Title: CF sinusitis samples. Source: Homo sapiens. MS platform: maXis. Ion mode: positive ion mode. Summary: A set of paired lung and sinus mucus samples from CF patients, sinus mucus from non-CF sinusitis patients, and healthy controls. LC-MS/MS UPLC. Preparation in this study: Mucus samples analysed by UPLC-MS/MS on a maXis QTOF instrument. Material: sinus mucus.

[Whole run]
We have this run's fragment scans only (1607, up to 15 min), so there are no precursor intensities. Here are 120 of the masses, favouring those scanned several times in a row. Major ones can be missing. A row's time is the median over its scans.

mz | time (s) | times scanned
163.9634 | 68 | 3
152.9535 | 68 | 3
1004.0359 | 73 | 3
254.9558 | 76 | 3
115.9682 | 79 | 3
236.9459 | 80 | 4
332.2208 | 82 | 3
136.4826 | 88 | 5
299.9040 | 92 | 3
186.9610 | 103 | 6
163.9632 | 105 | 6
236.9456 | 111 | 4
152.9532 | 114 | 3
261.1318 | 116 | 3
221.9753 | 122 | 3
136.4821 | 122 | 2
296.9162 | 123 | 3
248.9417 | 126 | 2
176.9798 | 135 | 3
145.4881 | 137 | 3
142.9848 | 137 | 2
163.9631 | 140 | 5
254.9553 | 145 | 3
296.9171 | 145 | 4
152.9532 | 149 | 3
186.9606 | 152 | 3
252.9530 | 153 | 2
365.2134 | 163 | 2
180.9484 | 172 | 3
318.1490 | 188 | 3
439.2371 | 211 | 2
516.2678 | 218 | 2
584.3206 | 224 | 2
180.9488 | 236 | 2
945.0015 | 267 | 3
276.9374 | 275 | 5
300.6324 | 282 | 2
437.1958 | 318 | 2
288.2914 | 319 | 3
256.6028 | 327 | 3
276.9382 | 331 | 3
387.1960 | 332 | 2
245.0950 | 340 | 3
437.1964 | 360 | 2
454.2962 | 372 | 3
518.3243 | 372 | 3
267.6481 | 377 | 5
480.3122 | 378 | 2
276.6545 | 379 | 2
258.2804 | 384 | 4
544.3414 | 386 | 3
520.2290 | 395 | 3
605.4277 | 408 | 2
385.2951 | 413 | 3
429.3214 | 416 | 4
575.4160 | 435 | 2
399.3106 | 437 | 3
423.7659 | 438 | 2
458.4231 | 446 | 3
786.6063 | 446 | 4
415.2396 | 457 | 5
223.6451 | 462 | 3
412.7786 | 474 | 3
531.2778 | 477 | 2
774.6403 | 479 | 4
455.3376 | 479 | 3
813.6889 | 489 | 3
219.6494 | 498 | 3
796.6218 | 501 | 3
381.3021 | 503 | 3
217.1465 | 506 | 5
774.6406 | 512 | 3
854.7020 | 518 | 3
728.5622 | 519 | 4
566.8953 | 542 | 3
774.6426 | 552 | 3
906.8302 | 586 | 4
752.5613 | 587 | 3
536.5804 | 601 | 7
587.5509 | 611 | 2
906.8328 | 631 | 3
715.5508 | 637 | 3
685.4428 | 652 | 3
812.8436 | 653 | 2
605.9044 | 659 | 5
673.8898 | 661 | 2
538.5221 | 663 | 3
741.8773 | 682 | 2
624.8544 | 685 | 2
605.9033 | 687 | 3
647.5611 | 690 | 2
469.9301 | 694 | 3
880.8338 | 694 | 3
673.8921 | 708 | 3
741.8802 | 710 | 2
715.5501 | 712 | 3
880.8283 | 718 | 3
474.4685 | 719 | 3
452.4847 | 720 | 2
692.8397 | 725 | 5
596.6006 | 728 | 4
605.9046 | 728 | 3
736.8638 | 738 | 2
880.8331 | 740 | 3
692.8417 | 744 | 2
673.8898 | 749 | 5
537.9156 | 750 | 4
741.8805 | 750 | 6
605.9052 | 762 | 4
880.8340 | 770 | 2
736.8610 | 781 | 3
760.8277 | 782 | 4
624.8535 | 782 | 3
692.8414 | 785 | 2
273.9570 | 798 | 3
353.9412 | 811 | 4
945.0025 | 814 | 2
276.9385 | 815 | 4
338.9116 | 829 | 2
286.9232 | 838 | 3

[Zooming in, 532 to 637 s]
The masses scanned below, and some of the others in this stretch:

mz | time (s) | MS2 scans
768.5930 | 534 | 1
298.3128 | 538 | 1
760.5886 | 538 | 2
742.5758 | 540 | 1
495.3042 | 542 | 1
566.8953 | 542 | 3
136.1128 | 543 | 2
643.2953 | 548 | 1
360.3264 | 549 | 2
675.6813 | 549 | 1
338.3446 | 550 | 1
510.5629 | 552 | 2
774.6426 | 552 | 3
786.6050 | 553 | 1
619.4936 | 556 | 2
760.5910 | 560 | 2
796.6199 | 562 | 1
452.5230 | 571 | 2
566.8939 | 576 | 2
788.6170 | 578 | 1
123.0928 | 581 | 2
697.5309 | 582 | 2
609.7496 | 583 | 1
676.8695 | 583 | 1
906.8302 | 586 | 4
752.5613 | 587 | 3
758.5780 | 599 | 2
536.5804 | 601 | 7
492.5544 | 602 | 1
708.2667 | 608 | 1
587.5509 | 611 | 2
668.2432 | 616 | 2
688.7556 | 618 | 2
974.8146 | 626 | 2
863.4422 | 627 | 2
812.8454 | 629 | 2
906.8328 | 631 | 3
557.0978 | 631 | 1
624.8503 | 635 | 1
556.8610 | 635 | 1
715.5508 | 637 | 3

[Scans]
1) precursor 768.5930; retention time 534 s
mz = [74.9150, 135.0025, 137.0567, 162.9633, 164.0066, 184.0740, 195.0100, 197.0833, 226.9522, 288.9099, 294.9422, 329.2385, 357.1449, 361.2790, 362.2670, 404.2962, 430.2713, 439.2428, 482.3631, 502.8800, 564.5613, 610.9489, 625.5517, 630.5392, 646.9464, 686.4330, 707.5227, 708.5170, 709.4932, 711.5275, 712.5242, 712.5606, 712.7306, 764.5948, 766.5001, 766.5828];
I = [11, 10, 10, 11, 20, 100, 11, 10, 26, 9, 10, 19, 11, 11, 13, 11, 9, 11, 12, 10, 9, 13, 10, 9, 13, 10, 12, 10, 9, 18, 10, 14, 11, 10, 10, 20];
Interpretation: Assigned product ions: 482.3631 C24H53NO6P+, 184.0740 C5H15NO4P+. [M+H]+ of PC O-36:4, C44H82NO7P (rule-based lipid annotation).

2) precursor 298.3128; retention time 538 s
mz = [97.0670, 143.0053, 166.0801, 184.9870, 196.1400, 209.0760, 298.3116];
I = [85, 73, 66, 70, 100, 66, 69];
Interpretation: Best ion formula, uncertain: C19H40NO+. Some main peaks are unassigned, so the spectrum may be mixed.

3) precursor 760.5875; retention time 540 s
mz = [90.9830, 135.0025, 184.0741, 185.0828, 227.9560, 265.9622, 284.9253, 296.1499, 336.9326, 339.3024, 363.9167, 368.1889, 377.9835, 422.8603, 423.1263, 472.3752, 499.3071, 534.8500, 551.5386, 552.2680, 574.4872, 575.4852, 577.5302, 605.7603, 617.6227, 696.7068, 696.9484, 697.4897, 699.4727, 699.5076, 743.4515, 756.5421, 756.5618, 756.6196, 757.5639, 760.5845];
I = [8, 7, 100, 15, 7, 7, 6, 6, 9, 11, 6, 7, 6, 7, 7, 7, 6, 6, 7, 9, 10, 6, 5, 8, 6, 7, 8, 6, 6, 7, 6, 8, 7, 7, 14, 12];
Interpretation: Lipid: PC 34:1 (C42H82NO8P, [M+H]+). Sum composition; the individual chains are not resolved.

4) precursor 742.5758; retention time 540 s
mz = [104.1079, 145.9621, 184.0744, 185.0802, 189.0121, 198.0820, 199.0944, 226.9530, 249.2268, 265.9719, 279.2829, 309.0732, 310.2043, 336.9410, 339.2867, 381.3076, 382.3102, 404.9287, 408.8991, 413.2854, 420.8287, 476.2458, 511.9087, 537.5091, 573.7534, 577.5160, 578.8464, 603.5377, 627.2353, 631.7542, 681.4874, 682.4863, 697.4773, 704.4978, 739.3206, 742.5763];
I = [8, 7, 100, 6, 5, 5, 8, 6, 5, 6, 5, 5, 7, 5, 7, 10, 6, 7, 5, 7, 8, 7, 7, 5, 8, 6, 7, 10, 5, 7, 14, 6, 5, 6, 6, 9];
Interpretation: Fragment formulas: 603.5377 C39H71O4+, 413.2854 C23H42O4P+, 382.3102 C19H45NO4P+, 310.2043 C17H28NO4+, 184.0744 C5H15NO4P+, 104.1079 C5H14NO+. Lipid: PC O-34:3 (C42H80NO7P, [M+H]+).

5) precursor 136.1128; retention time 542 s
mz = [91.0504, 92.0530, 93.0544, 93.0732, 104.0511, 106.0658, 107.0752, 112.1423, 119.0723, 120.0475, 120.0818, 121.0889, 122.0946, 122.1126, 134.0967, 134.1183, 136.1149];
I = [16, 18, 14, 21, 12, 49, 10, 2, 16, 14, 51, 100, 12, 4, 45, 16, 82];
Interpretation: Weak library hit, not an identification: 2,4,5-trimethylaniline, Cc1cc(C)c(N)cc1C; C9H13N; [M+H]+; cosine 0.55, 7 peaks. Tentative formulas, best first: C9H14N+, score 0.81. The first would be C9H13N as [M+H]+.

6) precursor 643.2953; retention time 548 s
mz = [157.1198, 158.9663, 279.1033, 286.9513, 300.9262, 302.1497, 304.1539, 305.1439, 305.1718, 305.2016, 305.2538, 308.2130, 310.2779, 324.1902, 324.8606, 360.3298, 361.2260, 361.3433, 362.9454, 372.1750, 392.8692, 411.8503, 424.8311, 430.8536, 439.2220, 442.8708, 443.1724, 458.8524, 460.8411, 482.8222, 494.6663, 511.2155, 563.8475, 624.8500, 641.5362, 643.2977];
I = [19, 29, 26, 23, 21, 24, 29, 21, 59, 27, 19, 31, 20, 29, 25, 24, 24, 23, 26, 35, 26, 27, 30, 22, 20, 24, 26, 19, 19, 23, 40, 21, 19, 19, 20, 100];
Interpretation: Best ion formula, uncertain: C33H50NaO7P2+. Another ion of the same compound would help confirm this.

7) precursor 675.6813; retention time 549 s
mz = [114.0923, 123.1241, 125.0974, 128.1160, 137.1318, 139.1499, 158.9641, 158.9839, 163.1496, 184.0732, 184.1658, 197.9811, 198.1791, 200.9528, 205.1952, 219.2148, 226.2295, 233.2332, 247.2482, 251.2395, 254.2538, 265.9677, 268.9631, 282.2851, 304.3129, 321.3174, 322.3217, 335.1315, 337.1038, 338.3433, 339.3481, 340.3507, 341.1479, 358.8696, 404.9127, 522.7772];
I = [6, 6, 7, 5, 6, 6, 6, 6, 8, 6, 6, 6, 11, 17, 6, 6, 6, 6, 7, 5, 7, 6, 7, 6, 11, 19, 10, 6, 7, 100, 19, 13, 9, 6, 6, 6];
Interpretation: Fragments: 338.3433 C22H44NO+, 321.3174 C22H41O+, 205.1952 C15H25+, 163.1496 C12H19+, 125.0974 C8H13O+, 114.0923 C6H12NO+. Best ion formula, uncertain: C44H87N2O2+.

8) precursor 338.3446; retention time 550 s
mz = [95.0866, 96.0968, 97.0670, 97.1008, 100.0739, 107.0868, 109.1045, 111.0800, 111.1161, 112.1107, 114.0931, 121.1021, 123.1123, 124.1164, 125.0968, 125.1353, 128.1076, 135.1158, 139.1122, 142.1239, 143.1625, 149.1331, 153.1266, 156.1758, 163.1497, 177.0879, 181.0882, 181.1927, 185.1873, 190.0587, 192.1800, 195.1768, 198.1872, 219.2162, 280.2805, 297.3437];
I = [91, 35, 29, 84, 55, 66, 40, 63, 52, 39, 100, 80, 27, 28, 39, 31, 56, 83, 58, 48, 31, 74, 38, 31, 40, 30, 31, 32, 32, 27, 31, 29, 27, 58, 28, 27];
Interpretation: Fragment formulas: 149.1331 C11H17+, 121.1021 C9H13+, 97.1008 C7H13+, 95.0866 C7H11+. Ion formula C22H44NO+; adduct and structure open.

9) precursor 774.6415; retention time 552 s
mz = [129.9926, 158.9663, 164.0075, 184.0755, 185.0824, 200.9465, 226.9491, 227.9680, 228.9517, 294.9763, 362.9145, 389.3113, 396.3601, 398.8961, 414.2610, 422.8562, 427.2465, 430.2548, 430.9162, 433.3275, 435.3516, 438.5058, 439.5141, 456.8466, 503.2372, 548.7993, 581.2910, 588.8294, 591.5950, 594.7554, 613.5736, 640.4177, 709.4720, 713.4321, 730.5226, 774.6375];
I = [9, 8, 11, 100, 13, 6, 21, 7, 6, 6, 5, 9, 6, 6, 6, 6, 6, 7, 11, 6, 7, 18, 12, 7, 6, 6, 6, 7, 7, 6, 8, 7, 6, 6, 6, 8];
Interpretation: ether phosphatidylcholine; PC O-36:1; C44H88NO7P; [M+H]+.

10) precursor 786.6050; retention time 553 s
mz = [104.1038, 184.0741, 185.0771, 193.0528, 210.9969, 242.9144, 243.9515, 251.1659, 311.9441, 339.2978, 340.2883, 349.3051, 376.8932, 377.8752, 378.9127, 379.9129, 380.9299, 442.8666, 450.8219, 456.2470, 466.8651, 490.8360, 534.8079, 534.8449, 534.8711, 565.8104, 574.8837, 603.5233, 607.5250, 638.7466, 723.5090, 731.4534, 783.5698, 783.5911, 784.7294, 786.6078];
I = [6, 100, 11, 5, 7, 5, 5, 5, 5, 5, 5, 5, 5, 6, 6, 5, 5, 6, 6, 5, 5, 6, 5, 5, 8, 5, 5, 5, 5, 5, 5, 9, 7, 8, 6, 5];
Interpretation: Assigned product ions: 607.5250 C38H72O3P+, 340.2883 C20H38NO3+, 251.1659 C15H23O3+, 184.0741 C5H15NO4P+. Level 3: PC 36:2 | C44H84NO8P | [M+H]+.

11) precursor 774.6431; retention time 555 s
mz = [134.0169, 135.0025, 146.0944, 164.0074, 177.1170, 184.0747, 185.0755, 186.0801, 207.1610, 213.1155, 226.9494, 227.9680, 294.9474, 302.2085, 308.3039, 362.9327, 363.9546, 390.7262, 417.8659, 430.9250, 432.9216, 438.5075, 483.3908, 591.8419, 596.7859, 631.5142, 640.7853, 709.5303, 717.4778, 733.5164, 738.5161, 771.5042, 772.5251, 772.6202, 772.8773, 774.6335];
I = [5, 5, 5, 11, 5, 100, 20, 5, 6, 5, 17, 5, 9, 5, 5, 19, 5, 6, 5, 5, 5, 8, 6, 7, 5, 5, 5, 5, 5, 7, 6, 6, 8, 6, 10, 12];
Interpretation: Level 3: PC O-36:1 | C44H88NO7P | [M+H]+. Sum composition; the individual chains are not resolved.

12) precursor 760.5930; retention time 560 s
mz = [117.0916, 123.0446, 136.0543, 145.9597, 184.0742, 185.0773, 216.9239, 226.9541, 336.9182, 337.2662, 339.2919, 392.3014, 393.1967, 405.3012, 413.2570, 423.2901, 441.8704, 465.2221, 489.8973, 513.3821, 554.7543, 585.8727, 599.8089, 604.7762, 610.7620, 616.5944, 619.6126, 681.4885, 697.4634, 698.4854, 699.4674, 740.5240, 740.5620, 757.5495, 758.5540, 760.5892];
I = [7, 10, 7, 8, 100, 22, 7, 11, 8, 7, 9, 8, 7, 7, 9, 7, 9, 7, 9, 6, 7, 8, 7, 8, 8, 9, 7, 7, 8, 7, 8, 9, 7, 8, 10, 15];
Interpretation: Fragments: 184.0742 C5H15NO4P+, 123.0446 C7H7O2+. Fragments are those of a phosphatidylcholine. Mass fits PC 34:1, C42H82NO8P, as [M+H]+.

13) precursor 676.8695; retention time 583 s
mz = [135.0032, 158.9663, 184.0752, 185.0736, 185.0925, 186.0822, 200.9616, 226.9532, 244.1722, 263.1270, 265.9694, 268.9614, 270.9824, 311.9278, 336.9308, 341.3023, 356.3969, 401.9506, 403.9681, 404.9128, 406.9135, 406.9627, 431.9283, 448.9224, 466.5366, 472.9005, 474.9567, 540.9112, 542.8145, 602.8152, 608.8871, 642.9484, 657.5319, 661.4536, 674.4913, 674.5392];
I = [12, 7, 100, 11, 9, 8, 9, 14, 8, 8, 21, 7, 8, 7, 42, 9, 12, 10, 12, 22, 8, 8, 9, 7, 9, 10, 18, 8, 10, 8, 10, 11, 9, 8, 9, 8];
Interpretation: Likely inorganic or metal-containing ion.

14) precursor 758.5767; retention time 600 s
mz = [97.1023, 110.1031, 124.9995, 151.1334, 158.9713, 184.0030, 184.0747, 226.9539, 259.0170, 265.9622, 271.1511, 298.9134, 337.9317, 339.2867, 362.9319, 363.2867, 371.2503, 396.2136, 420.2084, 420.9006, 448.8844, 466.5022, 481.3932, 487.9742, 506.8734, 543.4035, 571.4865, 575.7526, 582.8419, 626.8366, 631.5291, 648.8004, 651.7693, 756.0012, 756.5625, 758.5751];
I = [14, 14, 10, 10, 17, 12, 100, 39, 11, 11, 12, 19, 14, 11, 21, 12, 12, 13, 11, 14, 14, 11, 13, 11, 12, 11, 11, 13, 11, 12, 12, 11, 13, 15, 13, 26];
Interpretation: Assigned ions: 571.4865 C34H68O4P+, 481.3932 C29H53O5+, 184.0747 C5H15NO4P+, 97.1023 C7H13+. PC 34:2, C42H80NO8P, [M+H]+; phosphatidylcholine by its class-specific fragments.

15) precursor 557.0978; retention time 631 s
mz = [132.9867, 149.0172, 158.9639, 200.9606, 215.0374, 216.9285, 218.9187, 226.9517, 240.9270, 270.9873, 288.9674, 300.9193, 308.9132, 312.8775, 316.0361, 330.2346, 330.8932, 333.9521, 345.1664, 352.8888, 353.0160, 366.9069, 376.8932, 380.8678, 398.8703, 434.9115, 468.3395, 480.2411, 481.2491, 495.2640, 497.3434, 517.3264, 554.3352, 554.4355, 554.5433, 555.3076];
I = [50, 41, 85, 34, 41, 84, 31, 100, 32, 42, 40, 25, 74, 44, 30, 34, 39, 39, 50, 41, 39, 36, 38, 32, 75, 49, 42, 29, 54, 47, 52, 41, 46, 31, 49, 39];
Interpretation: Likely inorganic or metal-containing ion.

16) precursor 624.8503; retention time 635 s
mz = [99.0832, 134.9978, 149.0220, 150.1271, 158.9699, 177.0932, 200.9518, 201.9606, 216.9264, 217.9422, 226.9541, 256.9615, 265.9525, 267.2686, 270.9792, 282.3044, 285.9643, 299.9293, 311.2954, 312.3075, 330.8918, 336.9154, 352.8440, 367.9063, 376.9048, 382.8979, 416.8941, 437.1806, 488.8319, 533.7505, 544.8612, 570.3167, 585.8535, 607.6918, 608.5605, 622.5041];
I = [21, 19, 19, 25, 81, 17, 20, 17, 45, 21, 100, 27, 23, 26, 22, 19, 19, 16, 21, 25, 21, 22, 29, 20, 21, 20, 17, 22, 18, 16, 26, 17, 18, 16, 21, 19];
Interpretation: Likely inorganic or metal-containing ion.

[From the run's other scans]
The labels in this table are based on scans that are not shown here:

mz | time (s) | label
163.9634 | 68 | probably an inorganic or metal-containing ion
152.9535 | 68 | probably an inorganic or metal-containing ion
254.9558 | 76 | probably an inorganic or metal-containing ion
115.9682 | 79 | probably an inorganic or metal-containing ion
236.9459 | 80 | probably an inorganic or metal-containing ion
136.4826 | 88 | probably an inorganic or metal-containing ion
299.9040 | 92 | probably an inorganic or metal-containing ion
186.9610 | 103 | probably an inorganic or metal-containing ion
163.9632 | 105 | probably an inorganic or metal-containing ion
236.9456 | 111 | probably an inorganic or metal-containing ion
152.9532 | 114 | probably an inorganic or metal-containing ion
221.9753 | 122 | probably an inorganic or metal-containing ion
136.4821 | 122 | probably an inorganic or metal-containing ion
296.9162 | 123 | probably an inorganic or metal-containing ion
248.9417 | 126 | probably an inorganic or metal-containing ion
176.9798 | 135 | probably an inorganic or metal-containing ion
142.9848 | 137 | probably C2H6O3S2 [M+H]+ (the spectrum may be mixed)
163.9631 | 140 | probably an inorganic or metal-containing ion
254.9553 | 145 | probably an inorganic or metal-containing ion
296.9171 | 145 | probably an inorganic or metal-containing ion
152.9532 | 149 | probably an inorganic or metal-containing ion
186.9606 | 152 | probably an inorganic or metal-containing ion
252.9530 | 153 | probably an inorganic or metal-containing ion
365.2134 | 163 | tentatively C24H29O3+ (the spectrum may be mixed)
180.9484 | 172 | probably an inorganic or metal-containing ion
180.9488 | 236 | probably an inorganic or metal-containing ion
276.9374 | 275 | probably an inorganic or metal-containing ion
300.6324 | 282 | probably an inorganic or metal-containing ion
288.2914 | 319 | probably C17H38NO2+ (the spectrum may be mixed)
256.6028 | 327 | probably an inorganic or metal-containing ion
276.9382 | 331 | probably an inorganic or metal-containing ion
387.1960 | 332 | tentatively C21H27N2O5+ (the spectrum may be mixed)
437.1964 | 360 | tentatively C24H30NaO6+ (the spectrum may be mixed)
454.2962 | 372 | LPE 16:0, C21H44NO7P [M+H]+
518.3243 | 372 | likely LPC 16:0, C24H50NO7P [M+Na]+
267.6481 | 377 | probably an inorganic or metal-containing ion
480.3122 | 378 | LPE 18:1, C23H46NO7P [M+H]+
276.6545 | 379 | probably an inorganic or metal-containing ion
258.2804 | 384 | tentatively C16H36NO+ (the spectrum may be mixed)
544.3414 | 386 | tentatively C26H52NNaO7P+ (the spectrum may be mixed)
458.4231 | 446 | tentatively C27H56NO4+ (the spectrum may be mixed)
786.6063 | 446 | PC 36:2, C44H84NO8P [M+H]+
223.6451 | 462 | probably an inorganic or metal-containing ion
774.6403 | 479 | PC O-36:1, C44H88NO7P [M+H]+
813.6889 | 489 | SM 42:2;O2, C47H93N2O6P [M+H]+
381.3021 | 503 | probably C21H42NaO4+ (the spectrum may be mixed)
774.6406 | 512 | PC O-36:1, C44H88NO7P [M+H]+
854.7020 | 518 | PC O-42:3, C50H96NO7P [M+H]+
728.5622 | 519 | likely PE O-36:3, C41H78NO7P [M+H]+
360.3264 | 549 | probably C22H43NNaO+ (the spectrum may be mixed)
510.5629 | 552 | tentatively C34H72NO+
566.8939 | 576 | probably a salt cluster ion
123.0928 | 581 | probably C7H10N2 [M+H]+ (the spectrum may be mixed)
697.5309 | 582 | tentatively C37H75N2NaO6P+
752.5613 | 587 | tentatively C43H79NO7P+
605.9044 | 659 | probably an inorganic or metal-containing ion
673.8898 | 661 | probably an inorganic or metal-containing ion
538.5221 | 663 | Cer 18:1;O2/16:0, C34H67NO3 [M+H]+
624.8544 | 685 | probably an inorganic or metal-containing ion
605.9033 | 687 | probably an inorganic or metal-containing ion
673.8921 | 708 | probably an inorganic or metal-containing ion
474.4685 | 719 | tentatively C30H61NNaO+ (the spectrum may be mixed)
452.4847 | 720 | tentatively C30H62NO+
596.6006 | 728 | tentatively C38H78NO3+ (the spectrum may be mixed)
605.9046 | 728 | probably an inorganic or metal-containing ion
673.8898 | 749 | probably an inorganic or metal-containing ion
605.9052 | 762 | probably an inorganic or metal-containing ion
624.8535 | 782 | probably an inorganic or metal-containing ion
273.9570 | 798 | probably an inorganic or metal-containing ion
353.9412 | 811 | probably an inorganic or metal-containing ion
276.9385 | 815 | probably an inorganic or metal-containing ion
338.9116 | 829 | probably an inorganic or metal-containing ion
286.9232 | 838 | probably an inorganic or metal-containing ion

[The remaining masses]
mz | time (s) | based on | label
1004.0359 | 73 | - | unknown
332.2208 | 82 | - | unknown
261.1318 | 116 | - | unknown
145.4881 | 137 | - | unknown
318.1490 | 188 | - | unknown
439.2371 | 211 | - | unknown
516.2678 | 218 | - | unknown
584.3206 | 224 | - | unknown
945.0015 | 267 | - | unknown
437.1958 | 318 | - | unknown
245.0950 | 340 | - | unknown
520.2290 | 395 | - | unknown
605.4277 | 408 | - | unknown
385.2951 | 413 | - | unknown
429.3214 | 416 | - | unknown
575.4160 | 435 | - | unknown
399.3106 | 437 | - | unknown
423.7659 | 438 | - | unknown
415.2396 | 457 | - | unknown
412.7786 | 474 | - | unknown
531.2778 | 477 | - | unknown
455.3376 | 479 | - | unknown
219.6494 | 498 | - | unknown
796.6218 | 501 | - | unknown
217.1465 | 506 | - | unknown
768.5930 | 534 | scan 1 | PC O-36:4, C44H82NO7P [M+H]+
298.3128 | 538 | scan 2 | tentatively C19H40NO+ (the spectrum may be mixed)
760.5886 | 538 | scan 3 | PC 34:1, C42H82NO8P [M+H]+
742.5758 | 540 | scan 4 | PC O-34:3, C42H80NO7P [M+H]+
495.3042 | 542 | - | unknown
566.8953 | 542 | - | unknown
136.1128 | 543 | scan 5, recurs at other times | unknown (perhaps background, or a peak's tail)
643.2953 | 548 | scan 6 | tentatively C33H50NaO7P2+
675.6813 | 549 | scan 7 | tentatively C44H87N2O2+
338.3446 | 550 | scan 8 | probably C22H44NO+
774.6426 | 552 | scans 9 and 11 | PC O-36:1, C44H88NO7P [M+H]+
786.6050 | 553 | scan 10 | PC 36:2, C44H84NO8P [M+H]+
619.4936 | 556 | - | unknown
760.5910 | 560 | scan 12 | PC 34:1, C42H82NO8P [M+H]+
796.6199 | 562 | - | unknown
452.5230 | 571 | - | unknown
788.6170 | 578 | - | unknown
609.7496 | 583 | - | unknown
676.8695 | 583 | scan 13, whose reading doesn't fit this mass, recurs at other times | unknown (perhaps background, or a peak's tail)
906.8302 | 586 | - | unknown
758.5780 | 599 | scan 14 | PC 34:2, C42H80NO8P [M+H]+
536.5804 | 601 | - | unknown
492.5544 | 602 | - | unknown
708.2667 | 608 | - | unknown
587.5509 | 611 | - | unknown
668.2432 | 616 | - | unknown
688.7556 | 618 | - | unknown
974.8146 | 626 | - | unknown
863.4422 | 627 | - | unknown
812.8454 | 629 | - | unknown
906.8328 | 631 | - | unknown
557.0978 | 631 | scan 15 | probably an inorganic or metal-containing ion
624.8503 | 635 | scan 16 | probably an inorganic or metal-containing ion
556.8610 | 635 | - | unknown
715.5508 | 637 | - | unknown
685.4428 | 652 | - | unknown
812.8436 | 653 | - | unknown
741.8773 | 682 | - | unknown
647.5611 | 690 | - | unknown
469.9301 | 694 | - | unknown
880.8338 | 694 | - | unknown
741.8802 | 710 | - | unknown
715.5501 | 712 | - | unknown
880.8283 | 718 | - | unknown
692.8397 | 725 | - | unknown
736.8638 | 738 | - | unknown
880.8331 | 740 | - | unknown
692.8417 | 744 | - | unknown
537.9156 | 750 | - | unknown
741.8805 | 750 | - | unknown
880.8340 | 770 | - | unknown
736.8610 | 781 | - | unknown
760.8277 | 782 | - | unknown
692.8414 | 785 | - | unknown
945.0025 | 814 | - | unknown